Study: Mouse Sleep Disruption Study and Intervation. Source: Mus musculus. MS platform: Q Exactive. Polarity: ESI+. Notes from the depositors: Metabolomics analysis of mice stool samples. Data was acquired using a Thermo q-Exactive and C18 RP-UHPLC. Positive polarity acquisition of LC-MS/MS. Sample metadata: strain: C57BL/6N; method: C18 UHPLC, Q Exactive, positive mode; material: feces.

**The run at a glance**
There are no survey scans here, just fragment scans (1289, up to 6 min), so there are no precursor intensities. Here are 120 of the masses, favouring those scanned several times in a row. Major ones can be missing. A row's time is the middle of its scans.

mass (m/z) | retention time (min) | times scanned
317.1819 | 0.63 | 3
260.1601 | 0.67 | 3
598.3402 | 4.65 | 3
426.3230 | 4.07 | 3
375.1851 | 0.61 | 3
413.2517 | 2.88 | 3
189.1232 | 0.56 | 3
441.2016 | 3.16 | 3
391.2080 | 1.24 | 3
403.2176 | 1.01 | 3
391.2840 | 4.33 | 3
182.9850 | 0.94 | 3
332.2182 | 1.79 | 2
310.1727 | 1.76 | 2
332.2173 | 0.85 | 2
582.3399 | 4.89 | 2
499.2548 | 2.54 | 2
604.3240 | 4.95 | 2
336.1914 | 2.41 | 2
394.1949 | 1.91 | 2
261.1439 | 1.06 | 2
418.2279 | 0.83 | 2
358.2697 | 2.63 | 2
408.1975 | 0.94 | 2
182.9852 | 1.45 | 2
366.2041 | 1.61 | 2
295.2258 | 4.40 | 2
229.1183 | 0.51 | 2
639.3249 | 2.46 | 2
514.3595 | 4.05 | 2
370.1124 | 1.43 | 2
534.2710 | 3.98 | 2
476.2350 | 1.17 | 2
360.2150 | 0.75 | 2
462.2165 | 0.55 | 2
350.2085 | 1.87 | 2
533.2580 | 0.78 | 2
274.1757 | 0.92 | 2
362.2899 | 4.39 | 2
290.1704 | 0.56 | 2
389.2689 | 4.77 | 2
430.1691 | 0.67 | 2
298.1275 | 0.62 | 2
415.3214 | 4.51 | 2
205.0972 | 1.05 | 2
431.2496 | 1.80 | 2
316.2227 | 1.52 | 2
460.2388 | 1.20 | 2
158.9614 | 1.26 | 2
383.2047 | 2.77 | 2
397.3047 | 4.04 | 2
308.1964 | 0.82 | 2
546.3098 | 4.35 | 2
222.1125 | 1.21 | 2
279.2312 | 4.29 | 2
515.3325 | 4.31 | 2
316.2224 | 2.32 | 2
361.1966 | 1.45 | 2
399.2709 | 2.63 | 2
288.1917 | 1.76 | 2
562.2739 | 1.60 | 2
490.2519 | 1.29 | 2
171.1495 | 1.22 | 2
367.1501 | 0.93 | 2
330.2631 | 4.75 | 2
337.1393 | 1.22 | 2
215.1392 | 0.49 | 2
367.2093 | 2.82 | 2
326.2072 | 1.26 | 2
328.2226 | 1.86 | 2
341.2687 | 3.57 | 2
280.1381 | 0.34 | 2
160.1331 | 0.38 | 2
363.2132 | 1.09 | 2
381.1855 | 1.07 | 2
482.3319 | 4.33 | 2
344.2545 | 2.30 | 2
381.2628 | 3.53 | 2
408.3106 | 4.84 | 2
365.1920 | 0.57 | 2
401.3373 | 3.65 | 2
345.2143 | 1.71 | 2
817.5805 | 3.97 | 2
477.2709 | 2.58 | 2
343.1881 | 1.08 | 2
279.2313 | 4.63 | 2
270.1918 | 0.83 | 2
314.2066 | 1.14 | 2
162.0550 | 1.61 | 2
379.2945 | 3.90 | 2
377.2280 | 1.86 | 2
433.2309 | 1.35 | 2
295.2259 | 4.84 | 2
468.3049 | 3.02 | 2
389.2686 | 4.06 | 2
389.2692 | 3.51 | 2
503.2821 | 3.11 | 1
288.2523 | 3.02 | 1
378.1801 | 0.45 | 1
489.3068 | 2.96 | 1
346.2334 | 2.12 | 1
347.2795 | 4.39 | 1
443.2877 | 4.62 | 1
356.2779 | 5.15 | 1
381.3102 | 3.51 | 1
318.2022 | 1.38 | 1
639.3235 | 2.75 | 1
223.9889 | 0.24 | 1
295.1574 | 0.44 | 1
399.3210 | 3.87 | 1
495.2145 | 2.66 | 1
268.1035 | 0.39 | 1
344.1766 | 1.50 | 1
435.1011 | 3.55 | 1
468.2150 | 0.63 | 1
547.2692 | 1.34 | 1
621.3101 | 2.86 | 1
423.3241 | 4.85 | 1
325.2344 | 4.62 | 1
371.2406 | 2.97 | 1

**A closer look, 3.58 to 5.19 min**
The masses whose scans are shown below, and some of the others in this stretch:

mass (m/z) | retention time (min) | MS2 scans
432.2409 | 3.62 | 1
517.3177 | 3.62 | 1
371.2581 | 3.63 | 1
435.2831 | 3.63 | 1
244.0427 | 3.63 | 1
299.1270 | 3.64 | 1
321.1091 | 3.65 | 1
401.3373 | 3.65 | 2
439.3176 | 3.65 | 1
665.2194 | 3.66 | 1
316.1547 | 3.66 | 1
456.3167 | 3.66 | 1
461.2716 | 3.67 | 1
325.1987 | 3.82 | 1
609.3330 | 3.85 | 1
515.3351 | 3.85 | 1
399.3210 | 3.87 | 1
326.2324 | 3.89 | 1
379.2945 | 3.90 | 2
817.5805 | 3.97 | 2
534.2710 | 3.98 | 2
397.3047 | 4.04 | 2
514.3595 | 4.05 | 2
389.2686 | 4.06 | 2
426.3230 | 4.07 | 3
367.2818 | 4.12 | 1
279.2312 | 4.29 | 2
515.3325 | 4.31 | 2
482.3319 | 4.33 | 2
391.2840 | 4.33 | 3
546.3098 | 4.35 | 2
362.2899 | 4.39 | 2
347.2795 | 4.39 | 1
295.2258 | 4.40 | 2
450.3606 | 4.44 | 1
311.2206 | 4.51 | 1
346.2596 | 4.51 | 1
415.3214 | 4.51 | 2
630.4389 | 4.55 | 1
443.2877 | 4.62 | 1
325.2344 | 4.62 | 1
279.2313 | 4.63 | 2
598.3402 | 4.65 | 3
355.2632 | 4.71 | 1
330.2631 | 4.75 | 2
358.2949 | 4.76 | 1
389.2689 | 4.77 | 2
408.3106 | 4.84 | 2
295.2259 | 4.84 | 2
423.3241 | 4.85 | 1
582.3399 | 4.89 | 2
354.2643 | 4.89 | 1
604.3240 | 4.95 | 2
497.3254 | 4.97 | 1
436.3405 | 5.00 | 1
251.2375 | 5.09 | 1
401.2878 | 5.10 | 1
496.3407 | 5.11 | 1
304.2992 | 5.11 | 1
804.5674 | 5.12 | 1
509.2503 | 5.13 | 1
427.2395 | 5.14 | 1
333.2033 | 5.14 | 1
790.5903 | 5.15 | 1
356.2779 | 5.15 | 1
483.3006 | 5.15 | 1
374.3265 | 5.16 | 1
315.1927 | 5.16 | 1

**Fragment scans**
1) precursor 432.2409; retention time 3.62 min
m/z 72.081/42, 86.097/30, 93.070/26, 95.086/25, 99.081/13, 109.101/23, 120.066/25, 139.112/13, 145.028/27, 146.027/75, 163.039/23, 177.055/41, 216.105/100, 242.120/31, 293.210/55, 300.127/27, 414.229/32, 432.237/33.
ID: C21H38NO6S+; most likely C21H37NO6S as [M+H]+. No structure assigned. (p = 0.72).
Annotated peaks: 432.237 C21H38NO6S+ precursor; 414.229 C21H36NO5S+; 300.127 C14H22NO4S+; 293.210 C18H29O3+; 242.120 C12H20NO2S+; 216.105 C10H18NO2S+; 177.055 C10H9O3+; 163.039 C9H7O3+; 146.027 C5H8NO2S+; 145.028 C9H5O2+; 139.112 C9H15O+; 109.101 C8H13+; 99.081 C6H11O+; 95.086 C7H11+; 93.070 C7H9+; 86.097 C5H12N+; 72.081 C4H10N+

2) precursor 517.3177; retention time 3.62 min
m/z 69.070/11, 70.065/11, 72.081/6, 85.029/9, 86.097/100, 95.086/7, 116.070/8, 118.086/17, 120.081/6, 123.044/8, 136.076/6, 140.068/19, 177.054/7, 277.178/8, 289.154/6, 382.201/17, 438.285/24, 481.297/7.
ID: Small ions: 118.086 C5H12NO2+, 116.070 C5H10NO2+, 95.086 C7H11+, 86.097 C5H12N+, 85.029 C4H5O2+, 72.081 C4H10N+, 70.065 C4H8N+, 69.070 C5H9+. No confident formula. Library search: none.

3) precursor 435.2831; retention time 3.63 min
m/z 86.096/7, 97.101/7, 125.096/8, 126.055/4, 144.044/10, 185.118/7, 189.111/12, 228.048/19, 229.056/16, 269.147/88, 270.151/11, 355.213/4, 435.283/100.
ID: Small ions: 97.101 C7H13+, 86.096 C5H12N+. No confident formula. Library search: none.

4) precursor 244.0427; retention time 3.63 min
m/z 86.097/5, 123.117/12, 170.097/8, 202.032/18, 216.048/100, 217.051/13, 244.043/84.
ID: Losses from the precursor: CO to 216.048, C2H2O to 202.032. Formula candidates: C13H10NO2S+ 0.18; C7H11NNaO7+ 0.12. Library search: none.

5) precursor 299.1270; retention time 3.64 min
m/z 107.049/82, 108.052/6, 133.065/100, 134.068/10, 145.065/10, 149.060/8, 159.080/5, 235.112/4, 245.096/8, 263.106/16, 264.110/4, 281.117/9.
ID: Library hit: Enterolactone; C18H18O4; [M+H]+; O=C1OCC(Cc2cccc(O)c2)C1Cc1cccc(O)c1. Belongs to Furanoid lignans.
Annotated peaks: 281.117 C18H17O3+; 263.106 C18H15O2+; 245.096 C18H13O+; 235.112 C17H15O+; 159.080 C11H11O+; 149.060 C9H9O2+; 145.065 C10H9O+; 133.065 C9H9O+; 107.049 C7H7O+ (*Cc1cccc(O)c1)

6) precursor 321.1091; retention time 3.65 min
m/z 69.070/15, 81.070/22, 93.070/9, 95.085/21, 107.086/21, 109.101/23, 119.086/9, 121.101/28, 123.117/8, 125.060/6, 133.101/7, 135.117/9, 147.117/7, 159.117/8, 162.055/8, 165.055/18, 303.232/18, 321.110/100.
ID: Elutes with scan 5, and together they fit one molecule, C18H18O4, as [M+H]+ there and [M+Na]+ here. Without that clue: Small ions: 159.117 C12H15+, 147.117 C11H15+, 135.117 C10H15+, 133.101 C10H13+, 123.117 C9H15+, 121.101 C9H13+, 119.086 C9H11+, 109.101 C8H13+, 107.086 C8H11+, 95.085 C7H11+, 93.070 C7H9+, 81.070 C6H9+, 69.070 C5H9+. Formula candidates: C13H22O7P+ 0.34; C15H17N2O6+ 0.08. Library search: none.

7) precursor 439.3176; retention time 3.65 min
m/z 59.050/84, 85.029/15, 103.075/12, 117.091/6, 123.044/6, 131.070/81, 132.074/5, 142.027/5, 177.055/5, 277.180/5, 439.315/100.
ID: Small ions: 85.029 C4H5O2+, 59.050 C3H7O+. Formula candidates: C24H43N2O5+ 0.25; C29H43O3+ 0.14. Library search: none.

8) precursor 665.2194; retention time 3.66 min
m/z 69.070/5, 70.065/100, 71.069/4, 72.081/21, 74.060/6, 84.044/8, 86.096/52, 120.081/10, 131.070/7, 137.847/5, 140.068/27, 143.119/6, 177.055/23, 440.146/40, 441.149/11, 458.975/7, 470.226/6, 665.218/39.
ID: Small ions: 86.096 C5H12N+, 84.044 C4H6NO+, 74.060 C3H8NO+, 72.081 C4H10N+, 70.065 C4H8N+. No confident formula. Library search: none.

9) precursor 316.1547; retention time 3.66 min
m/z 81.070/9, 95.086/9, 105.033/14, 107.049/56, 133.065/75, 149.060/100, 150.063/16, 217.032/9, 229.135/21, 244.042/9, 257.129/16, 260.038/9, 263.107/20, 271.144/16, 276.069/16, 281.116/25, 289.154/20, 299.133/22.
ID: Elutes with scan 5, and together they fit one molecule, C18H18O4, as [M+H]+ there and [M+NH4]+ here. Tentatively Enterolactone, O=C1OCC(Cc2cccc(O)c2)C1Cc1cccc(O)c1 (C18H18O4, [M+NH4]+). (p = 0.56).
Annotated peaks: 281.116 C18H17O3+; 263.107 C18H15O2+; 149.060 C9H9O2+; 133.065 C9H9O+; 107.049 C7H7O+; 105.033 C7H5O+; 95.086 C7H11+; 81.070 C6H9+
Candidates for C18H18O4 [M+NH4]+, with the chance of each: Enterolactone, O=C1OCC(Cc2cccc(O)c2)C1Cc1cccc(O)c1, p=0.56; 3,4-bis[(4-hydroxyphenyl)methyl]oxolan-2-one, O=C1OCC(Cc2ccc(O)cc2)C1Cc1ccc(O)cc1, p=0.06; not listed, p=0.38

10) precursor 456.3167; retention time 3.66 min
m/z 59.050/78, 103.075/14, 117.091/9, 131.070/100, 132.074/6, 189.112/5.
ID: C21H46NO9+; most likely C21H42O9 as [M+NH4]+. No structure assigned. This scan alone may not settle the call. (p = 0.90).
Annotated peaks: 189.112 C9H17O4+; 131.070 C6H11O3+; 117.091 C6H13O2+; 103.075 C5H11O2+; 59.050 C3H7O+
Candidates for C21H42O9 [M+NH4]+, with the chance of each: CC(O)COC(C)COC(C)COC(C)COC(C)COC(C)COC(C)C(=O)O (in silico), p=0.13; CC(O)COC(C)COC(C)COC(C)COC(C)COC(C)COCCC(=O)O, p=0.04; not listed, p=0.83

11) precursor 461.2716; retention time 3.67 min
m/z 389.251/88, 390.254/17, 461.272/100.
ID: Appears at about the same time as scan 10, and together they fit one molecule, C21H42O9, as [M+NH4]+ there and [M+Na]+ here. [M+Na]+ of C21H42O9; a weak lead is CCCCCCOCCOCCOCCOCCOCCOCCOCCC(=O)O or something close to it. (p = 0.51). Class: Carboxylic acids and derivatives.
Candidates for C21H42O9 [M+Na]+, with the chance of each: CCCCCCOCCOCCOCCOCCOCCOCCOCCC(=O)O, p=0.38; CC(O)COC(C)COC(C)COC(C)COC(C)COC(C)COCCC(=O)O, p=0.17; CC(O)COC(C)COC(C)COC(C)COC(C)COC(C)COC(C)C(=O)O (in silico), p=0.03; not listed, p=0.42

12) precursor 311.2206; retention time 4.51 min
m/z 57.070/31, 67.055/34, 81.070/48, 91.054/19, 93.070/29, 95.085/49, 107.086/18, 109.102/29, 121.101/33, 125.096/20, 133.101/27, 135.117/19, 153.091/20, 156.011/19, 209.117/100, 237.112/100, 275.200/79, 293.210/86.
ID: Composition C18H31O4+; not identified further. (p = 1.00).
Annotated peaks: 293.210 C18H29O3+; 275.200 C18H27O2+; 209.117 C12H17O3+; 153.091 C9H13O2+; 135.117 C10H15+; 133.101 C10H13+; 125.096 C8H13O+; 121.101 C9H13+; 109.102 C8H13+; 107.086 C8H11+; 95.085 C7H11+; 93.070 C7H9+; 91.054 C7H7+; 81.070 C6H9+; 67.055 C5H7+; 57.070 C4H9+

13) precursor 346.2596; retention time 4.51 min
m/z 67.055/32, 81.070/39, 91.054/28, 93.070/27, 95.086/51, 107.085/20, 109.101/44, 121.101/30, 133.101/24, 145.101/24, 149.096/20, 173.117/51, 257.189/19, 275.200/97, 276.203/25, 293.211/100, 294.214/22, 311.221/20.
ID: Tentatively the lipid FA 18:2;O3 (C18H32O5, [M+NH4]+). (p = 0.68).
Annotated peaks: 311.221 C18H31O4+; 293.211 C18H29O3+; 275.200 C18H27O2+; 257.189 C18H25O+; 173.117 C9H17O3+; 149.096 C10H13O+; 145.101 C11H13+; 133.101 C10H13+; 121.101 C9H13+; 109.101 C8H13+; 107.085 C8H11+; 95.086 C7H11+; 93.070 C7H9+; 91.054 C7H7+; 81.070 C6H9+; 67.055 C5H7+

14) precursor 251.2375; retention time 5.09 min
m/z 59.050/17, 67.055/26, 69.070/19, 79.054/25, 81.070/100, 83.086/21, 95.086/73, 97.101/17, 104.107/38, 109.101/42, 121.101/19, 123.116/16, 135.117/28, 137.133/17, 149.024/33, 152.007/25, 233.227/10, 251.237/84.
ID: Tentatively the lipid FOH 17:3 (C17H30O, [M+H]+). (p = 0.55).
Annotated peaks: 251.237 C17H31O+ precursor; 233.227 C17H29+; 137.133 C10H17+; 135.117 C10H15+; 123.116 C9H15+; 121.101 C9H13+; 109.101 C8H13+; 97.101 C7H13+; 95.086 C7H11+; 83.086 C6H11+; 81.070 C6H9+; 79.054 C6H7+; 69.070 C5H9+; 67.055 C5H7+; 59.050 C3H7O+

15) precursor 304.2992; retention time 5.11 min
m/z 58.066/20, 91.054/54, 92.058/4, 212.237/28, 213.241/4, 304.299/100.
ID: [M]+ of C21H38N; probably Benzododecinium, CCCCCCCCCCCC[N+](C)(C)Cc1ccccc1 or a near isomer. (p = 0.83). Class: Benzene and substituted derivatives.
Annotated peaks: 304.299 C21H38N+ precursor; 212.237 C14H30N+; 91.054 C7H7+; 58.066 C3H8N+

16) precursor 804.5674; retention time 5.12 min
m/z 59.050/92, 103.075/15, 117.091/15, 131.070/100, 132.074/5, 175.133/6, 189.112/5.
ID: Ion formula probably C39H82NO15+. (p = 0.69).
Annotated peaks: 189.112 C9H17O4+; 175.133 C9H19O3+; 131.070 C6H11O3+; 117.091 C6H13O2+; 103.075 C5H11O2+; 59.050 C3H7O+
Candidates for C39H78O15 [M+NH4]+, with the chance of each: CC(O)COC(C)COC(C)COC(C)COC(C)COC(C)COC(C)COC(C)COC(C)COC(C)COC(C)COC(C)COC(C)C(=O)O (in silico), p=0.11; CC(O)COC(C)COC(C)COC(C)COC(C)COC(C)COC(C)COC(C)COC(C)COC(C)COC(C)COC(C)COCCC(=O)O, p=0.06; not listed, p=0.83

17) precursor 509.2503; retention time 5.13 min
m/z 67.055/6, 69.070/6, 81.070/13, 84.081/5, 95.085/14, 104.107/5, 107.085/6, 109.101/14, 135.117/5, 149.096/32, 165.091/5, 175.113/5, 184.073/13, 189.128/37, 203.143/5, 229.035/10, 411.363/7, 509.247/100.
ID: Small ions: 135.117 C10H15+, 109.101 C8H13+, 107.085 C8H11+, 104.107 C5H14NO+, 95.085 C7H11+, 84.081 C5H10N+, 81.070 C6H9+, 69.070 C5H9+, 67.055 C5H7+. No confident formula. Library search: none.

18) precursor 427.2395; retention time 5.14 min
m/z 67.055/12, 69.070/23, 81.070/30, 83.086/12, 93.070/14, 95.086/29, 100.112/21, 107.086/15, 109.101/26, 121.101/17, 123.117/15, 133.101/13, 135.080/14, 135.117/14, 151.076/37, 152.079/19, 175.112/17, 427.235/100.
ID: Small ions: 135.117 C10H15+, 133.101 C10H13+, 123.117 C9H15+, 121.101 C9H13+, 109.101 C8H13+, 107.086 C8H11+, 100.112 C6H14N+, 95.086 C7H11+, 93.070 C7H9+, 83.086 C6H11+, 81.070 C6H9+, 69.070 C5H9+, 67.055 C5H7+. No confident formula. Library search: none.

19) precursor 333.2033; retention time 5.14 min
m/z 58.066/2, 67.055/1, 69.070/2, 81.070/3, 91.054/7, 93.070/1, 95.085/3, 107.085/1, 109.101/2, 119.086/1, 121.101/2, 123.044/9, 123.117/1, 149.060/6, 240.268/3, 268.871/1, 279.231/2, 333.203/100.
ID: Ion formula probably C18H30NaO4+. (p = 0.58).
Annotated peaks: 333.203 C18H30NaO4+ precursor; 149.060 C9H9O2+; 123.117 C9H15+; 123.044 C7H7O2+; 121.101 C9H13+; 119.086 C9H11+; 109.101 C8H13+; 107.085 C8H11+; 95.085 C7H11+; 93.070 C7H9+; 91.054 C7H7+; 81.070 C6H9+; 69.070 C5H9+; 67.055 C5H7+

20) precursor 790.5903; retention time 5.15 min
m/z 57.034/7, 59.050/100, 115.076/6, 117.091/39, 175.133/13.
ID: [M+NH4]+ of C39H80O14, probably CC(O)COC(C)COC(C)COC(C)COC(C)COC(C)COC(C)COC(C)COC(C)COC(C)COC(C)COC(C)COC(C)CO. (p = 0.77). Class: Organooxygen compounds.
Annotated peaks: 175.133 C9H19O3+; 117.091 C6H13O2+; 115.076 C6H11O2+; 59.050 C3H7O+; 57.034 C3H5O+
Candidates for C39H80O14 [M+NH4]+, with the chance of each: CC(O)COC(C)COC(C)COC(C)COC(C)COC(C)COC(C)COC(C)COC(C)COC(C)COC(C)COC(C)COC(C)CO, p=0.77; not listed, p=0.23

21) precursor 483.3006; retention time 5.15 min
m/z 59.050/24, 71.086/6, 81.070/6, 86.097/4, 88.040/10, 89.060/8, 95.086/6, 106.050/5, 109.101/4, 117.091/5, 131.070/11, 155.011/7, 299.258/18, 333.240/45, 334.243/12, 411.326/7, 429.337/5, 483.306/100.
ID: Small ions: 109.101 C8H13+, 106.050 C3H8NO3+, 95.086 C7H11+, 89.060 C4H9O2+, 88.040 C3H6NO2+, 86.097 C5H12N+, 81.070 C6H9+, 71.086 C5H11+, 59.050 C3H7O+. No confident formula. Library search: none.

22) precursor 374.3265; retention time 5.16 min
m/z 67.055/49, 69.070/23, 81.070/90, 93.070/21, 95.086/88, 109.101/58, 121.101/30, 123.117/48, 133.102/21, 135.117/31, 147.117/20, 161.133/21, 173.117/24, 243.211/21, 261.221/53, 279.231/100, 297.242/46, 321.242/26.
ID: C21H44NO4+; most likely C21H40O4 as [M+NH4]+. No structure assigned. (p = 0.89).
Annotated peaks: 297.242 C18H33O3+; 279.231 C18H31O2+; 261.221 C18H29O+; 243.211 C18H27+; 173.117 C9H17O3+; 161.133 C12H17+; 147.117 C11H15+; 135.117 C10H15+; 133.102 C10H13+; 123.117 C9H15+; 121.101 C9H13+; 109.101 C8H13+; 95.086 C7H11+; 93.070 C7H9+; 81.070 C6H9+; 69.070 C5H9+; 67.055 C5H7+

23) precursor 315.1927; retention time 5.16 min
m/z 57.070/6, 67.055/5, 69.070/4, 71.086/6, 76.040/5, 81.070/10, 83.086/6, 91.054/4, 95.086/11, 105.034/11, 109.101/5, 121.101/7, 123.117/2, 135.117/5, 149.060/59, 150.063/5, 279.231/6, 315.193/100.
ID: C20H27O3+; most likely C20H26O3 as [M+H]+. No structure assigned. (p = 0.71).
Annotated peaks: 315.193 C20H27O3+ precursor; 149.060 C9H9O2+; 135.117 C10H15+; 123.117 C9H15+; 121.101 C9H13+; 109.101 C8H13+; 105.034 C7H5O+; 95.086 C7H11+; 91.054 C7H7+; 83.086 C6H11+; 81.070 C6H9+; 71.086 C5H11+; 69.070 C5H9+; 67.055 C5H7+; 57.070 C4H9+
Candidates for C20H26O3 [M+H]+, with the chance of each: CC(C)c1ccc2c(c1)C(=O)CC1C(C)(C(=O)O)CCCC21C, p=0.25; CC(C)c1ccc2c(c1)C(=O)CC1C(C)(OC=O)CCCC21C, p=0.12; C=C(CO)c1ccc2c(c1)CCC1C(C)(C(=O)O)CCCC21C, p=0.07; Estradiol acetate, CC(=O)Oc1ccc2c(c1)CCC1C2CCC2(C)C(O)CCC12, p=0.05; CC(C)c1c(O)ccc2c1C=CC1C(C)(C(=O)O)CCCC21C, p=0.03; not listed, p=0.48

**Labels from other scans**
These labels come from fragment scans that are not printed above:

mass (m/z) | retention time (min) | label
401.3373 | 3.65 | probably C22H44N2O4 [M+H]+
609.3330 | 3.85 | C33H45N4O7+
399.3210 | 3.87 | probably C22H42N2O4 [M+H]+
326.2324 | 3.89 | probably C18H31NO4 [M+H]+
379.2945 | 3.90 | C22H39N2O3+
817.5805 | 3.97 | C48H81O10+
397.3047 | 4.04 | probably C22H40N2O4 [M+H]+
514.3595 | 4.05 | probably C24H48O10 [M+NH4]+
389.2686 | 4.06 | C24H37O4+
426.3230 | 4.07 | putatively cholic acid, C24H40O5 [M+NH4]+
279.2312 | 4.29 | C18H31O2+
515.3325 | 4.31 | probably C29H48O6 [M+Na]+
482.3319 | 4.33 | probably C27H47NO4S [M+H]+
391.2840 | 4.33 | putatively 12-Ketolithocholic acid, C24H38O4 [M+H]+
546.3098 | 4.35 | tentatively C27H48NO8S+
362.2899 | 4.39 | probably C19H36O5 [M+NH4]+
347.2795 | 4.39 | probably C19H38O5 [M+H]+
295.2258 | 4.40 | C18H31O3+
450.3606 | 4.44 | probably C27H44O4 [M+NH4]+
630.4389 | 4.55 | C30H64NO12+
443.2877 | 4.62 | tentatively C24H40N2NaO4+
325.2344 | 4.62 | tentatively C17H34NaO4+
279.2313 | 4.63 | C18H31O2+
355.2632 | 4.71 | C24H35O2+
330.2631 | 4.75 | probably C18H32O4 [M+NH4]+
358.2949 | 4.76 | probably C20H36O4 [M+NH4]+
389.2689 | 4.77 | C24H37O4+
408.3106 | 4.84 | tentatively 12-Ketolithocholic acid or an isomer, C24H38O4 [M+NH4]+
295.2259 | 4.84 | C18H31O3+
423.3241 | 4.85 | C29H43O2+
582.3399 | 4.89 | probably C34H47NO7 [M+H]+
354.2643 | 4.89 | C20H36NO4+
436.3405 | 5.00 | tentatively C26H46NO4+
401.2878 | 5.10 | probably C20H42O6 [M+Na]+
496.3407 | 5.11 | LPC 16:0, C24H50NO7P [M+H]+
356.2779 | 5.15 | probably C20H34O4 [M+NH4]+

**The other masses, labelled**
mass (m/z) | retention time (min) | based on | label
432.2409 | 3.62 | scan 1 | probably C21H37NO6S [M+H]+
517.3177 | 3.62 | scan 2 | no label
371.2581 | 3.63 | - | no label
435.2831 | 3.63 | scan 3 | no label
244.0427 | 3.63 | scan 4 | no label
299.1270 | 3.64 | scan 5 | putatively Enterolactone, C18H18O4 [M+H]+
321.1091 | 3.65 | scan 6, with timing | probably [M+Na]+ of the molecule that gives 299.1270 (putatively Enterolactone)
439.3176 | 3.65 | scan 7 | no label
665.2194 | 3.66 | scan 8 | no label
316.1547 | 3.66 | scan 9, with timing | probably [M+NH4]+ of the molecule that gives 299.1270 (putatively Enterolactone)
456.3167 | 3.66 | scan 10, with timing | probably [M+NH4]+ of the molecule that gives 461.2716 (tentatively CCCCCCOCCOCCOCCOCCOCCOCCOCCC(=O)O or an isomer), usually a lab contaminant
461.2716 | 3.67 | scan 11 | tentatively CCCCCCOCCOCCOCCOCCOCCOCCOCCC(=O)O or an isomer, C21H42O9 [M+Na]+, usually a lab contaminant
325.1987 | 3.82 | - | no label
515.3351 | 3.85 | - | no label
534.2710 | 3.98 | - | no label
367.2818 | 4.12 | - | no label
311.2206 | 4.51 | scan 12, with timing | probably [M+H-H2O]+ of the molecule that gives 346.2596 (tentatively FA 18:2;O3)
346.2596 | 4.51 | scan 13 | tentatively FA 18:2;O3, C18H32O5 [M+NH4]+
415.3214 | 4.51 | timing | probably [M+H-H2O]+ of the molecule that gives 450.3606 (C27H44O4)
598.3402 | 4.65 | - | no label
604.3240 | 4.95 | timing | probably [M+Na]+ of the molecule that gives 582.3399 (C34H47NO7)
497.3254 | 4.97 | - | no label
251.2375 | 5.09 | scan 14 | tentatively FOH 17:3, C17H30O [M+H]+
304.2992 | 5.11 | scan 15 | likely Benzododecinium or an isomer, C21H38N [M]+, usually a lab contaminant
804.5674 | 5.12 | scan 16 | tentatively C39H82NO15+
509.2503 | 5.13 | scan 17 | no label
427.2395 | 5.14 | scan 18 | no label
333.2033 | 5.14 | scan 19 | tentatively C18H30NaO4+
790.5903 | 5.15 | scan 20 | likely CC(O)COC(C)COC(C)COC(C)COC(C)COC(C)COC(C)COC(C)COC(C)COC(C)COC(C)COC(C)COC(C)CO, C39H80O14 [M+NH4]+, usually a lab contaminant
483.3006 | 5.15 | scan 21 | no label
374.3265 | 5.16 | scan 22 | probably C21H40O4 [M+NH4]+
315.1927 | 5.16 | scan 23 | probably C20H26O3 [M+H]+

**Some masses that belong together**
- At 3.64 min, 3 masses probably come from one molecule, putatively Enterolactone (C18H18O4): 299.1270 [M+H]+, 321.1091 [M+Na]+ and 316.1547 [M+NH4]+.
- At 3.67 min, 2 masses probably come from one molecule, tentatively CCCCCCOCCOCCOCCOCCOCCOCCOCCC(=O)O or an isomer (C21H42O9), usually a lab contaminant: 461.2716 [M+Na]+ and 456.3167 [M+NH4]+.
- At 4.44 min, 2 masses probably come from one molecule, C27H44O4: 450.3606 [M+NH4]+ and 415.3214 [M+H-H2O]+.
- At 4.51 min, 2 masses probably come from one molecule, tentatively FA 18:2;O3 (C18H32O5): 346.2596 [M+NH4]+ and 311.2206 [M+H-H2O]+.
- At 4.89 min, 2 masses probably come from one molecule, C34H47NO7: 582.3399 [M+H]+ and 604.3240 [M+Na]+.